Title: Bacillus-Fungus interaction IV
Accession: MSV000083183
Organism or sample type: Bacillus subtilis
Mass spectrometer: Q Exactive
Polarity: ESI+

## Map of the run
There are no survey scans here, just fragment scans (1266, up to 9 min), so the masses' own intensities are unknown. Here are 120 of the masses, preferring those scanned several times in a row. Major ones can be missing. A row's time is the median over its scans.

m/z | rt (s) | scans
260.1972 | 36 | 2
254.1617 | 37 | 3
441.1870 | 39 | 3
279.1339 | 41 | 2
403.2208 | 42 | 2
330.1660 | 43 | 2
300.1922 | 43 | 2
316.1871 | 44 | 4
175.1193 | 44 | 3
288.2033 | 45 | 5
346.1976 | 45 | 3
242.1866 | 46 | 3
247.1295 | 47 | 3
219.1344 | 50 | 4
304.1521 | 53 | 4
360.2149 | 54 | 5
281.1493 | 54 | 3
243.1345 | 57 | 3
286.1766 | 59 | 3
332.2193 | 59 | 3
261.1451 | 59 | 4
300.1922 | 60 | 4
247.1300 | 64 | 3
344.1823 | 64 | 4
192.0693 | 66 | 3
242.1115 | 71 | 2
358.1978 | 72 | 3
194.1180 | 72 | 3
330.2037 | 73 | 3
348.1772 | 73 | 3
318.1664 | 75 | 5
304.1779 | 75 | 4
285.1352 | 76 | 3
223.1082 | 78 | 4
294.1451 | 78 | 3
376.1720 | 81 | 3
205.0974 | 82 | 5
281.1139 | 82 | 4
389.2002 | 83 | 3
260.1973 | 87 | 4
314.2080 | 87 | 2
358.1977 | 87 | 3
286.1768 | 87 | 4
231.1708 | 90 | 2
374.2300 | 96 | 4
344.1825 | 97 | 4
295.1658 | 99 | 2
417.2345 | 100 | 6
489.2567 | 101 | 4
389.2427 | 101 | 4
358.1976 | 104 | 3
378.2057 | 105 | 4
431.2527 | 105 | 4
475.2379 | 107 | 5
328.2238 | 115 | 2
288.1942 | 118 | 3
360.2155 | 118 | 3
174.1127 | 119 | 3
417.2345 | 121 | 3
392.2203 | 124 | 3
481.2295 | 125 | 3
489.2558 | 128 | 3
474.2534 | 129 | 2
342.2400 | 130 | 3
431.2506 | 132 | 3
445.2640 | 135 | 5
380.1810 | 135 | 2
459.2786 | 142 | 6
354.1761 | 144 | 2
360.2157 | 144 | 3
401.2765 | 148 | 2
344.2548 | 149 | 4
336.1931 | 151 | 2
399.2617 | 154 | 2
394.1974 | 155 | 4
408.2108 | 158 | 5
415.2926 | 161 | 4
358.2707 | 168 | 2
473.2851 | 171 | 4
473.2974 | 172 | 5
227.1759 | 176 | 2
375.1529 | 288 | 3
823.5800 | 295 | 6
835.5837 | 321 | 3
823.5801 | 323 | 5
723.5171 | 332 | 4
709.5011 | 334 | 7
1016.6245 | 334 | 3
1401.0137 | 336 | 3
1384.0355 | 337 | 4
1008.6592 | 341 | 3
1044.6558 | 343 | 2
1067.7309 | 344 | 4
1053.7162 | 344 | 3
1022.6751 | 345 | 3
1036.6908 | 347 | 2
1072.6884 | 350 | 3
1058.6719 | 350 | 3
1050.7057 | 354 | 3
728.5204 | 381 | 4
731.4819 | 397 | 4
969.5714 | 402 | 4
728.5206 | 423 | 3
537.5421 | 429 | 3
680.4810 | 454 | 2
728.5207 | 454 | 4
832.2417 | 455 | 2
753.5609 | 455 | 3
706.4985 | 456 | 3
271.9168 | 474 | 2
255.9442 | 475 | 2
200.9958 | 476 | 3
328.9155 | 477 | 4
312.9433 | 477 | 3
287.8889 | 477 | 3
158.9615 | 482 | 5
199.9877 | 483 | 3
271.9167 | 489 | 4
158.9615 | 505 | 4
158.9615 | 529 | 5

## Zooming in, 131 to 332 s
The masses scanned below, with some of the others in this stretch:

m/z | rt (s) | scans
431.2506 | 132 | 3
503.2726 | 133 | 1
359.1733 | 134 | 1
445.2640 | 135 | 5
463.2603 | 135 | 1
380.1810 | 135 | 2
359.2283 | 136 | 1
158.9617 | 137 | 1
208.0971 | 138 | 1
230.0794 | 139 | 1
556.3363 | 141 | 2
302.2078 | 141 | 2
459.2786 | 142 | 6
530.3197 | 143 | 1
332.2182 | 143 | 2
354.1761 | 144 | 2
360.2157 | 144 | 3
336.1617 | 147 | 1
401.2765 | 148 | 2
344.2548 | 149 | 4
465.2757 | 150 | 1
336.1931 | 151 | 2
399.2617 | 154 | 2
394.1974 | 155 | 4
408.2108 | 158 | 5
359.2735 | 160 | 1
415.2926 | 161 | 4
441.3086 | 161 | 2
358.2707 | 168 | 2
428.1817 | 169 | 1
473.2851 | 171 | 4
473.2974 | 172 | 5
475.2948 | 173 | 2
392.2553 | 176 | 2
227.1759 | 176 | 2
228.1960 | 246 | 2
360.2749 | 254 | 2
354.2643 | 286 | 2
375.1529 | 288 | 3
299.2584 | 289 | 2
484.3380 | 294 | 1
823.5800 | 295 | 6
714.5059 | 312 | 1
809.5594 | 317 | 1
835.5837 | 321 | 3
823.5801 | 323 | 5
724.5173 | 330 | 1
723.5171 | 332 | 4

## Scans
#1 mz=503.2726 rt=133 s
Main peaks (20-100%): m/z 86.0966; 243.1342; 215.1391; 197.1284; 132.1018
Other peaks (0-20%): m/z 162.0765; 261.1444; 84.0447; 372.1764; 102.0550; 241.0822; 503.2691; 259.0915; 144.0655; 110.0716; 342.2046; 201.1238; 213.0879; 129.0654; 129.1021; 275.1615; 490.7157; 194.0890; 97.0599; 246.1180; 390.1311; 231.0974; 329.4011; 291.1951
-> [M+H]+ of C22H38N4O9; a weak lead is CC(C)CC(N)C(=O)NC(CCC(=O)O)C(=O)NC(CCC(=O)O)C(=O)NC(CC(C)C)C(=O)O or something close to it.
Ranked candidates for C22H38N4O9 [M+H]+:
- CC(C)CC(N)C(=O)NC(CCC(=O)O)C(=O)NC(CCC(=O)O)C(=O)NC(CC(C)C)C(=O)O 0.34
- something else 0.66
Fragment ions:
- 503.2691 C22H39N4O9+ (precursor)
- 372.1764 C16H26N3O7+ loss of C6H13NO2
- 275.1615 C12H23N2O5+
- 261.1444 C11H21N2O5+
- 259.0915 C10H15N2O6+
- 243.1342 C11H19N2O4+
- 241.0822 C10H13N2O5+
- 215.1391 C10H19N2O3+
- 213.0879 C9H13N2O4+
- 201.1238 C9H17N2O3+
- 197.1284 C10H17N2O2+
- 162.0765 C6H12NO4+
- 144.0655 C6H10NO3+
- 132.1018 C6H14NO2+
- 129.1021 C6H13N2O+
- 129.0654 C5H9N2O2+
- 110.0716 C5H8N3+
- 102.0550 C4H8NO2+
- 86.0966 C5H12N+
- 84.0447 C4H6NO+

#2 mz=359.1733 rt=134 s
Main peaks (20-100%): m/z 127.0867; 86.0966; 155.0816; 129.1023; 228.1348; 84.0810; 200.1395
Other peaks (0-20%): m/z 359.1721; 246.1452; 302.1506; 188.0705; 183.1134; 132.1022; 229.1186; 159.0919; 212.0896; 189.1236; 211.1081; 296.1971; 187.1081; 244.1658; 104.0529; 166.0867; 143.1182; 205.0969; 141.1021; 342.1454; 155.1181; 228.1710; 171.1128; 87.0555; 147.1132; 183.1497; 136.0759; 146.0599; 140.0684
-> Likely NCC(=O)N1CCCC1C(=O)NC(Cc1c[nH]c2ccccc12)C(=O)O or a close isomer (C18H22N4O4, [M+H]+). Class: Carboxylic acids and derivatives.
Fragment ions:
- 359.1721 C18H23N4O4+ (precursor)
- 342.1454 C18H20N3O4+ loss of NH3
- 302.1506 C16H20N3O3+ loss of C2H3NO
- 229.1186 C10H17N2O4+ loss of C8H6N2
- 228.1348 C10H18N3O3+ loss of C8H5NO
- 211.1081 C10H15N2O3+ loss of C8H8N2O
- 205.0969 C11H13N2O2+ loss of C7H10N2O2
- 200.1395 C9H18N3O2+ loss of C9H5NO2
- 189.1236 C8H17N2O3+ loss of C10H6N2O
- 188.0705 C11H10NO2+ loss of C7H13N3O2
- 187.1081 C8H15N2O3+ loss of C10H8N2O
- 183.1134 C9H15N2O2+ loss of C9H8N2O2
- 171.1128 C8H15N2O2+ loss of C10H8N2O2
- 166.0867 C9H12NO2+ loss of C9H11N3O2
- 159.0919 C10H11N2+
- 155.1181 C8H15N2O+
- 155.0816 C7H11N2O2+
- 143.1182 C7H15N2O+
- 141.1021 C7H13N2O+
- 132.1022 C6H14NO2+
- 129.1023 C6H13N2O+
- 127.0867 C6H11N2O+
- 86.0966 C5H12N+
- 84.0810 C5H10N+

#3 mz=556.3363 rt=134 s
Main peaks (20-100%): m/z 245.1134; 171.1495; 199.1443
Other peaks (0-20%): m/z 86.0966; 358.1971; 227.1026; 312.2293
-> Ion C26H46N5O8+, likely [M+H]+ of C26H45N5O8; structure open.
Fragment ions:
- 358.1971 C16H28N3O6+ loss of C10H18N2O2
- 245.1134 C10H17N2O5+
- 199.1443 C10H19N2O2+
- 171.1495 C9H19N2O+
- 86.0966 C5H12N+

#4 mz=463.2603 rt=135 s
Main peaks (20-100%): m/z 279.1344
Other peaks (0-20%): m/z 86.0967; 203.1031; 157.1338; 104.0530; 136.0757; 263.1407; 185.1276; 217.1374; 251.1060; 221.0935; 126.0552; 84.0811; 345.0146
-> Fragments with one fitting formula: 157.1338 C8H17N2O+, 86.0967 C5H12N+. Possible markers: 86.0967 (leucine or isoleucine immonium). No formula scored well. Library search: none.

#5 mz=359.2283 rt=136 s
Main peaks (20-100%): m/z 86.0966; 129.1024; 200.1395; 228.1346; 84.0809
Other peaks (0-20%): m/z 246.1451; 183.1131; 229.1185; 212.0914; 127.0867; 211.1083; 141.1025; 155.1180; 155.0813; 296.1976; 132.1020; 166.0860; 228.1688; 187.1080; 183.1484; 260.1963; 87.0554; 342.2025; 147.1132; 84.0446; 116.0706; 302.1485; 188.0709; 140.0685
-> [M+H]+ of C16H30N4O5; a weak lead is Leu-Asn-Ile, CCC(C)C(NC(=O)C(CC(N)=O)NC(=O)C(N)CC(C)C)C(=O)O or something close to it.
Ranked candidates for C16H30N4O5 [M+H]+:
- Leu-Asn-Ile, CCC(C)C(NC(=O)C(CC(N)=O)NC(=O)C(N)CC(C)C)C(=O)O 0.17
- Ile-Asn-Ile, CCC(C)C(N)C(=O)NC(CC(N)=O)C(=O)NC(C(=O)O)C(C)CC 0.12
- Ile-Asn-Leu, CCC(C)C(N)C(=O)NC(CC(N)=O)C(=O)NC(CC(C)C)C(=O)O 0.07
- Leu-Asn-Leu, CC(C)CC(N)C(=O)NC(CC(N)=O)C(=O)NC(CC(C)C)C(=O)O 0.06
- something else 0.58
Fragment ions:
- 296.1976 C15H26N3O3+ loss of CH5NO2
- 246.1451 C10H20N3O4+ loss of C6H11NO
- 229.1185 C10H17N2O4+ loss of C6H14N2O
- 228.1346 C10H18N3O3+ loss of C6H13NO2
- 212.0914 C10H14NO4+ loss of C6H17N3O
- 211.1083 C10H15N2O3+ loss of C6H16N2O2
- 200.1395 C9H18N3O2+ loss of C7H13NO3
- 187.1080 C8H15N2O3+ loss of C8H16N2O2
- 183.1484 C10H19N2O+ loss of C6H12N2O4
- 183.1131 C9H15N2O2+ loss of C7H16N2O3
- 166.0860 C9H12NO2+ loss of C7H19N3O3
- 155.1180 C8H15N2O+
- 155.0813 C7H11N2O2+
- 141.1025 C7H13N2O+
- 132.1020 C6H14NO2+
- 129.1024 C6H13N2O+
- 127.0867 C6H11N2O+
- 86.0966 C5H12N+
- 84.0809 C5H10N+

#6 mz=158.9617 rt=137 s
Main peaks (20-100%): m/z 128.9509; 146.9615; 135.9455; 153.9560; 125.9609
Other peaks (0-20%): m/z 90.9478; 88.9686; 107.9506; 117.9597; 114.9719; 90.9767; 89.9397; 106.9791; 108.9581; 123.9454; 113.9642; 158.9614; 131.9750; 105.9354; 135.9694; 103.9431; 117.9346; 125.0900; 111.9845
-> Likely salt cluster ion.

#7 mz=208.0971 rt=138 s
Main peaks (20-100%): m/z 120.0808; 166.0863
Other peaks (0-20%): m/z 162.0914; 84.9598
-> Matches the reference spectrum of N-acetylphenylalanine. Formula C11H13NO3, ion [M+H]+, structure CC(=O)NC(Cc1ccccc1)C(=O)O.
Fragment ions:
- 166.0863 C9H12NO2+ loss of C2H2O
- 162.0914 C10H12NO+ loss of CH2O2
- 120.0808 C8H10N+ phenylalanine immonium

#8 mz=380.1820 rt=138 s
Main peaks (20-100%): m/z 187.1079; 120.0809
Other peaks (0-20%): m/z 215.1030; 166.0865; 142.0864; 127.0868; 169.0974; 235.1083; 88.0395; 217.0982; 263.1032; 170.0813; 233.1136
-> Likely Asp-Val-Phe, CC(C)C(NC(=O)C(N)CC(=O)O)C(=O)NC(Cc1ccccc1)C(=O)O or a close isomer (C18H25N3O6, [M+H]+).
Fragment ions:
- 215.1030 C9H15N2O4+ loss of C9H11NO2
- 187.1079 C8H15N2O3+ loss of C10H11NO3
- 169.0974 C8H13N2O2+
- 166.0865 C9H12NO2+
- 142.0864 C7H12NO2+
- 127.0868 C6H11N2O+
- 120.0809 C8H10N+

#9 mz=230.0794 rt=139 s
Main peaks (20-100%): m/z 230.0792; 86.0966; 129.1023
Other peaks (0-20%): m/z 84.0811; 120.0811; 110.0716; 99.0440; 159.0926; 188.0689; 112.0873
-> Appears at about the same time as scan 7, and together they fit one molecule, C11H13NO3, as [M+H]+ there and [M+Na]+ here. So this ion is probably C11H13NNaO3+.

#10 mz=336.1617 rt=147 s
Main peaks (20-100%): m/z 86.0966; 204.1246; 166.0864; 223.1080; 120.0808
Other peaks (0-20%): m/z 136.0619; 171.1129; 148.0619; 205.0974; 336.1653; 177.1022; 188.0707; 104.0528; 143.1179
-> Fragments with one fitting formula: 148.0619 C6H6N5+, 136.0619 C5H6N5+, 120.0808 C8H10N+, 86.0966 C5H12N+. Possible markers: 136.0619 (protonated adenine), 120.0808 (phenylalanine immonium), 86.0966 (leucine or isoleucine immonium). No formula scored well. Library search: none.

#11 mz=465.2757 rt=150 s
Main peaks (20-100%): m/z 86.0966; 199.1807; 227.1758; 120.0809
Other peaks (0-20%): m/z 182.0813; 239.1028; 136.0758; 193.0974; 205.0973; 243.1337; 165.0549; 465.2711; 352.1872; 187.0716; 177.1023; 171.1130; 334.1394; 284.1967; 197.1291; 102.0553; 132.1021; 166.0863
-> Candidate ion formulas, none certain: C28H37N2O4+ 0.52. The first would be C28H36N2O4 as [M+H]+. Under C28H37N2O4+: fragment formulas: 243.1337 C11H19N2O4+, 239.1028 C11H15N2O4+, 227.1758 C12H23N2O2+, 205.0973 C11H13N2O2+, 199.1807 C11H23N2O+, 193.0974 C10H13N2O2+, 182.0813 C9H12NO3+, 165.0549 C9H9O3+, 136.0758 C8H10NO+, 120.0809 C8H10N+, 86.0966 C5H12N+. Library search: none.

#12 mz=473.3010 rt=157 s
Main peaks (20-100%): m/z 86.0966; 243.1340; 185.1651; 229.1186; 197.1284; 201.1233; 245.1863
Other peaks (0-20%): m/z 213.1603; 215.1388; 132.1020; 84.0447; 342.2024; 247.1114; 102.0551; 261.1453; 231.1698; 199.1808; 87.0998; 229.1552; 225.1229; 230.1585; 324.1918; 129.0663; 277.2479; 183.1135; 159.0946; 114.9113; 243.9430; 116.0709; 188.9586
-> Candidate ion formulas, none certain: C27H41N2O5+ 0.50. Under C27H41N2O5+: assigned product ions: 261.1453 C11H21N2O5+, 247.1114 C18H15O+, 245.1863 C12H25N2O3+, 243.1340 C11H19N2O4+, 231.1698 C11H23N2O3+, 229.1552 C11H21N2O3+, 229.1186 C10H17N2O4+, 225.1229 C11H17N2O3+, 215.1388 C10H19N2O3+, 213.1603 C11H21N2O2+, 201.1233 C9H17N2O3+, 199.1808 C11H23N2O+, 197.1284 C10H17N2O2+, 185.1651 C10H21N2O+, 132.1020 C6H14NO2+, 102.0551 C4H8NO2+, 86.0966 C5H12N+, 84.0447 C4H6NO+. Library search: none.

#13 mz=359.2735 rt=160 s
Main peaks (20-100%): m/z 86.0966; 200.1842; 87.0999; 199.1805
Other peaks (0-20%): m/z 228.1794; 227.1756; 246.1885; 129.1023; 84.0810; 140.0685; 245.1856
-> [M+H]+ of C18H35N3O4; a weak lead is Leu-Leu-Ile, CCC(C)C(NC(=O)C(CC(C)C)NC(=O)C(N)CC(C)C)C(=O)O or something close to it. What was isolated is the M+1 isotope of that ion.

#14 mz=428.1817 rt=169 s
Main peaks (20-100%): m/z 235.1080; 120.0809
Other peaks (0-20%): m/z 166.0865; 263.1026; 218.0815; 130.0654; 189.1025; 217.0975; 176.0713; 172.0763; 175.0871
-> Likely Asp-Phe-Phe, NC(CC(=O)O)C(=O)NC(Cc1ccccc1)C(=O)NC(Cc1ccccc1)C(=O)O or a close isomer (C22H25N3O6, [M+H]+). Class: Polypeptides.
Fragment ions:
- 263.1026 C13H15N2O4+ loss of C9H11NO2
- 235.1080 C12H15N2O3+ loss of C10H11NO3
- 218.0815 C12H12NO3+
- 217.0975 C12H13N2O2+
- 189.1025 C11H13N2O+
- 176.0713 C10H10NO2+
- 166.0865 C9H12NO2+
- 130.0654 C9H8N+
- 120.0809 C8H10N+

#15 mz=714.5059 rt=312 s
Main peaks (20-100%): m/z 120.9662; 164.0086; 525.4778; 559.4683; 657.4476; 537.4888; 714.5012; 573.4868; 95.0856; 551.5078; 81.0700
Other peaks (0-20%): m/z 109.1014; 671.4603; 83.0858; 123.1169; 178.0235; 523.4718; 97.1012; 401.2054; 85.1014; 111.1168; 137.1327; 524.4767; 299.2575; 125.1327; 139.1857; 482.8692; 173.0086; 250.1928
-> Composition C37H74NNaO8P+; not identified further.
Fragment ions:
- 714.5012 C37H74NNaO8P+ (precursor)
- 671.4603 C35H69NaO8P+ loss of C2H5N
- 657.4476 C34H67NaO8P+ loss of C3H7N
- 573.4868 C35H66NaO4+ loss of C2H8NO4P
- 559.4683 C34H64NaO4+ loss of C3H10NO4P
- 537.4888 C34H65O4+ loss of C3H9NNaO4P
- 401.2054 C18H35NaO6P+
- 299.2575 C18H35O3+
- 178.0235 C3H10NNaO4P+
- 164.0086 C2H8NNaO4P+
- 137.1327 C10H17+
- 125.1327 C9H17+
- 123.1169 C9H15+
- 111.1168 C8H15+
- 109.1014 C8H13+
- 97.1012 C7H13+
- 95.0856 C7H11+
- 85.1014 C6H13+
- 83.0858 C6H11+
- 81.0700 C6H9+

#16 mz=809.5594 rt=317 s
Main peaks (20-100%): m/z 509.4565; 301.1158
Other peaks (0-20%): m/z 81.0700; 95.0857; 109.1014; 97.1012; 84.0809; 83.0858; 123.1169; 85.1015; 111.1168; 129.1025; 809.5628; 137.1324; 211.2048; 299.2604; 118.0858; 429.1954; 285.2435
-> Fragments with one fitting formula: 137.1324 C10H17+, 129.1025 C6H13N2O+, 123.1169 C9H15+, 111.1168 C8H15+, 109.1014 C8H13+, 97.1012 C7H13+, 95.0857 C7H11+, 85.1015 C6H13+, 84.0809 C5H10N+, 83.0858 C6H11+, 81.0700 C6H9+. No formula scored well. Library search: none.

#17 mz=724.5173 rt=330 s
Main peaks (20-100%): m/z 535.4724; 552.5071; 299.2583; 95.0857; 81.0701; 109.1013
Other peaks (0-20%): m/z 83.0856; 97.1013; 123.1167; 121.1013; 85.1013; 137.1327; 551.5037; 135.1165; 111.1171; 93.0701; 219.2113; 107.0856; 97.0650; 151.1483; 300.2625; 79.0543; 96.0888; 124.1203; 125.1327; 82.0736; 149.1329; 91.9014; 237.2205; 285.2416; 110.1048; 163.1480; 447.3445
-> Ion formula probably C38H76O10P+.

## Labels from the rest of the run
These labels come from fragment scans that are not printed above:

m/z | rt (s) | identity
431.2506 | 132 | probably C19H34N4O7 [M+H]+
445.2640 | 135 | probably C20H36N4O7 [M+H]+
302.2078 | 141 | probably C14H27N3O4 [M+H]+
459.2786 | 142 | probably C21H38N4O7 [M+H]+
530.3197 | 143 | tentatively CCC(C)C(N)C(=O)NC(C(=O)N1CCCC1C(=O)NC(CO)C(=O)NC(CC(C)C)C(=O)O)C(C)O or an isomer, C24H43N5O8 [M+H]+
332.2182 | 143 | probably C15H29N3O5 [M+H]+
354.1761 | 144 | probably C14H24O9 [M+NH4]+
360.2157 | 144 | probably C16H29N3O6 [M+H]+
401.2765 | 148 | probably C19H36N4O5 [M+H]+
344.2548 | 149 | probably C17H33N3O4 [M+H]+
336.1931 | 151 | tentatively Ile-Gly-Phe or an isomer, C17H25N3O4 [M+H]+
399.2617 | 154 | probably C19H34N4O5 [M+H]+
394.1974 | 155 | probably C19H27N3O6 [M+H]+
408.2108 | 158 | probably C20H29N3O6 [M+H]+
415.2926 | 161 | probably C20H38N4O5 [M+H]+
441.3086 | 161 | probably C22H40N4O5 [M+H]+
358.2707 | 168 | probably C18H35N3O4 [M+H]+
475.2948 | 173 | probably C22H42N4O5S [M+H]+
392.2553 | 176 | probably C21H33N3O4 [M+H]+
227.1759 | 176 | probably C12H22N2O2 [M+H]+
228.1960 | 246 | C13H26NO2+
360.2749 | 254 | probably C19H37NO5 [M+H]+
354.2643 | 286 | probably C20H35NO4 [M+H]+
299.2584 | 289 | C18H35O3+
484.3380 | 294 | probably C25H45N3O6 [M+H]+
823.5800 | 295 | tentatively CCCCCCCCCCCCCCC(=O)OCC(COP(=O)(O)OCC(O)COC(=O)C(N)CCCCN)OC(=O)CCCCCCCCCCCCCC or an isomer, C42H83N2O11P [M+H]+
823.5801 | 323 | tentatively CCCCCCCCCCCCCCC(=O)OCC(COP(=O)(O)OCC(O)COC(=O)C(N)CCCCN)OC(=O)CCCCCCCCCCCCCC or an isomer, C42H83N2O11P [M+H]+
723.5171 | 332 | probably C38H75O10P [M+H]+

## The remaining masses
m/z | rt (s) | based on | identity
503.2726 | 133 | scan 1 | tentatively CC(C)CC(N)C(=O)NC(CCC(=O)O)C(=O)NC(CCC(=O)O)C(=O)NC(CC(C)C)C(=O)O or an isomer, C22H38N4O9 [M+H]+
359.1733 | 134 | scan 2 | likely NCC(=O)N1CCCC1C(=O)NC(Cc1c[nH]c2ccccc12)C(=O)O or an isomer, C18H22N4O4 [M+H]+
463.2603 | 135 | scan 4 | unlabelled
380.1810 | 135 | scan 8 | likely Asp-Val-Phe or an isomer, C18H25N3O6 [M+H]+
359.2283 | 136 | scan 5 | tentatively Leu-Asn-Ile or an isomer, C16H30N4O5 [M+H]+
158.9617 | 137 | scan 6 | probably a salt cluster ion
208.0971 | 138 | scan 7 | putatively N-acetylphenylalanine, C11H13NO3 [M+H]+
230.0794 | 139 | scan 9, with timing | probably [M+Na]+ of the molecule that gives 208.0971 (putatively N-acetylphenylalanine)
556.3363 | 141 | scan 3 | probably C26H45N5O8 [M+H]+
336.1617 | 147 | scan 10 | unlabelled
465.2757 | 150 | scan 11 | unlabelled
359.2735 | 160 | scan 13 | perhaps an isotope peak of C18H36N3O4+
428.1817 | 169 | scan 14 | likely Asp-Phe-Phe or an isomer, C22H25N3O6 [M+H]+
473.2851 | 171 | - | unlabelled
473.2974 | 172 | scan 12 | unlabelled
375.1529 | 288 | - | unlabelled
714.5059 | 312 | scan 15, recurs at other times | C37H74NNaO8P+ (perhaps background, or a peak's tail)
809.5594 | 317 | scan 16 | unlabelled
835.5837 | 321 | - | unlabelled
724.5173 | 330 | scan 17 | perhaps an isotope peak of C38H76O10P+

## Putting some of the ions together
- At 138 s, 2 masses probably come from one molecule, putatively N-acetylphenylalanine (C11H13NO3): 208.0971 [M+H]+ and 230.0794 [M+Na]+.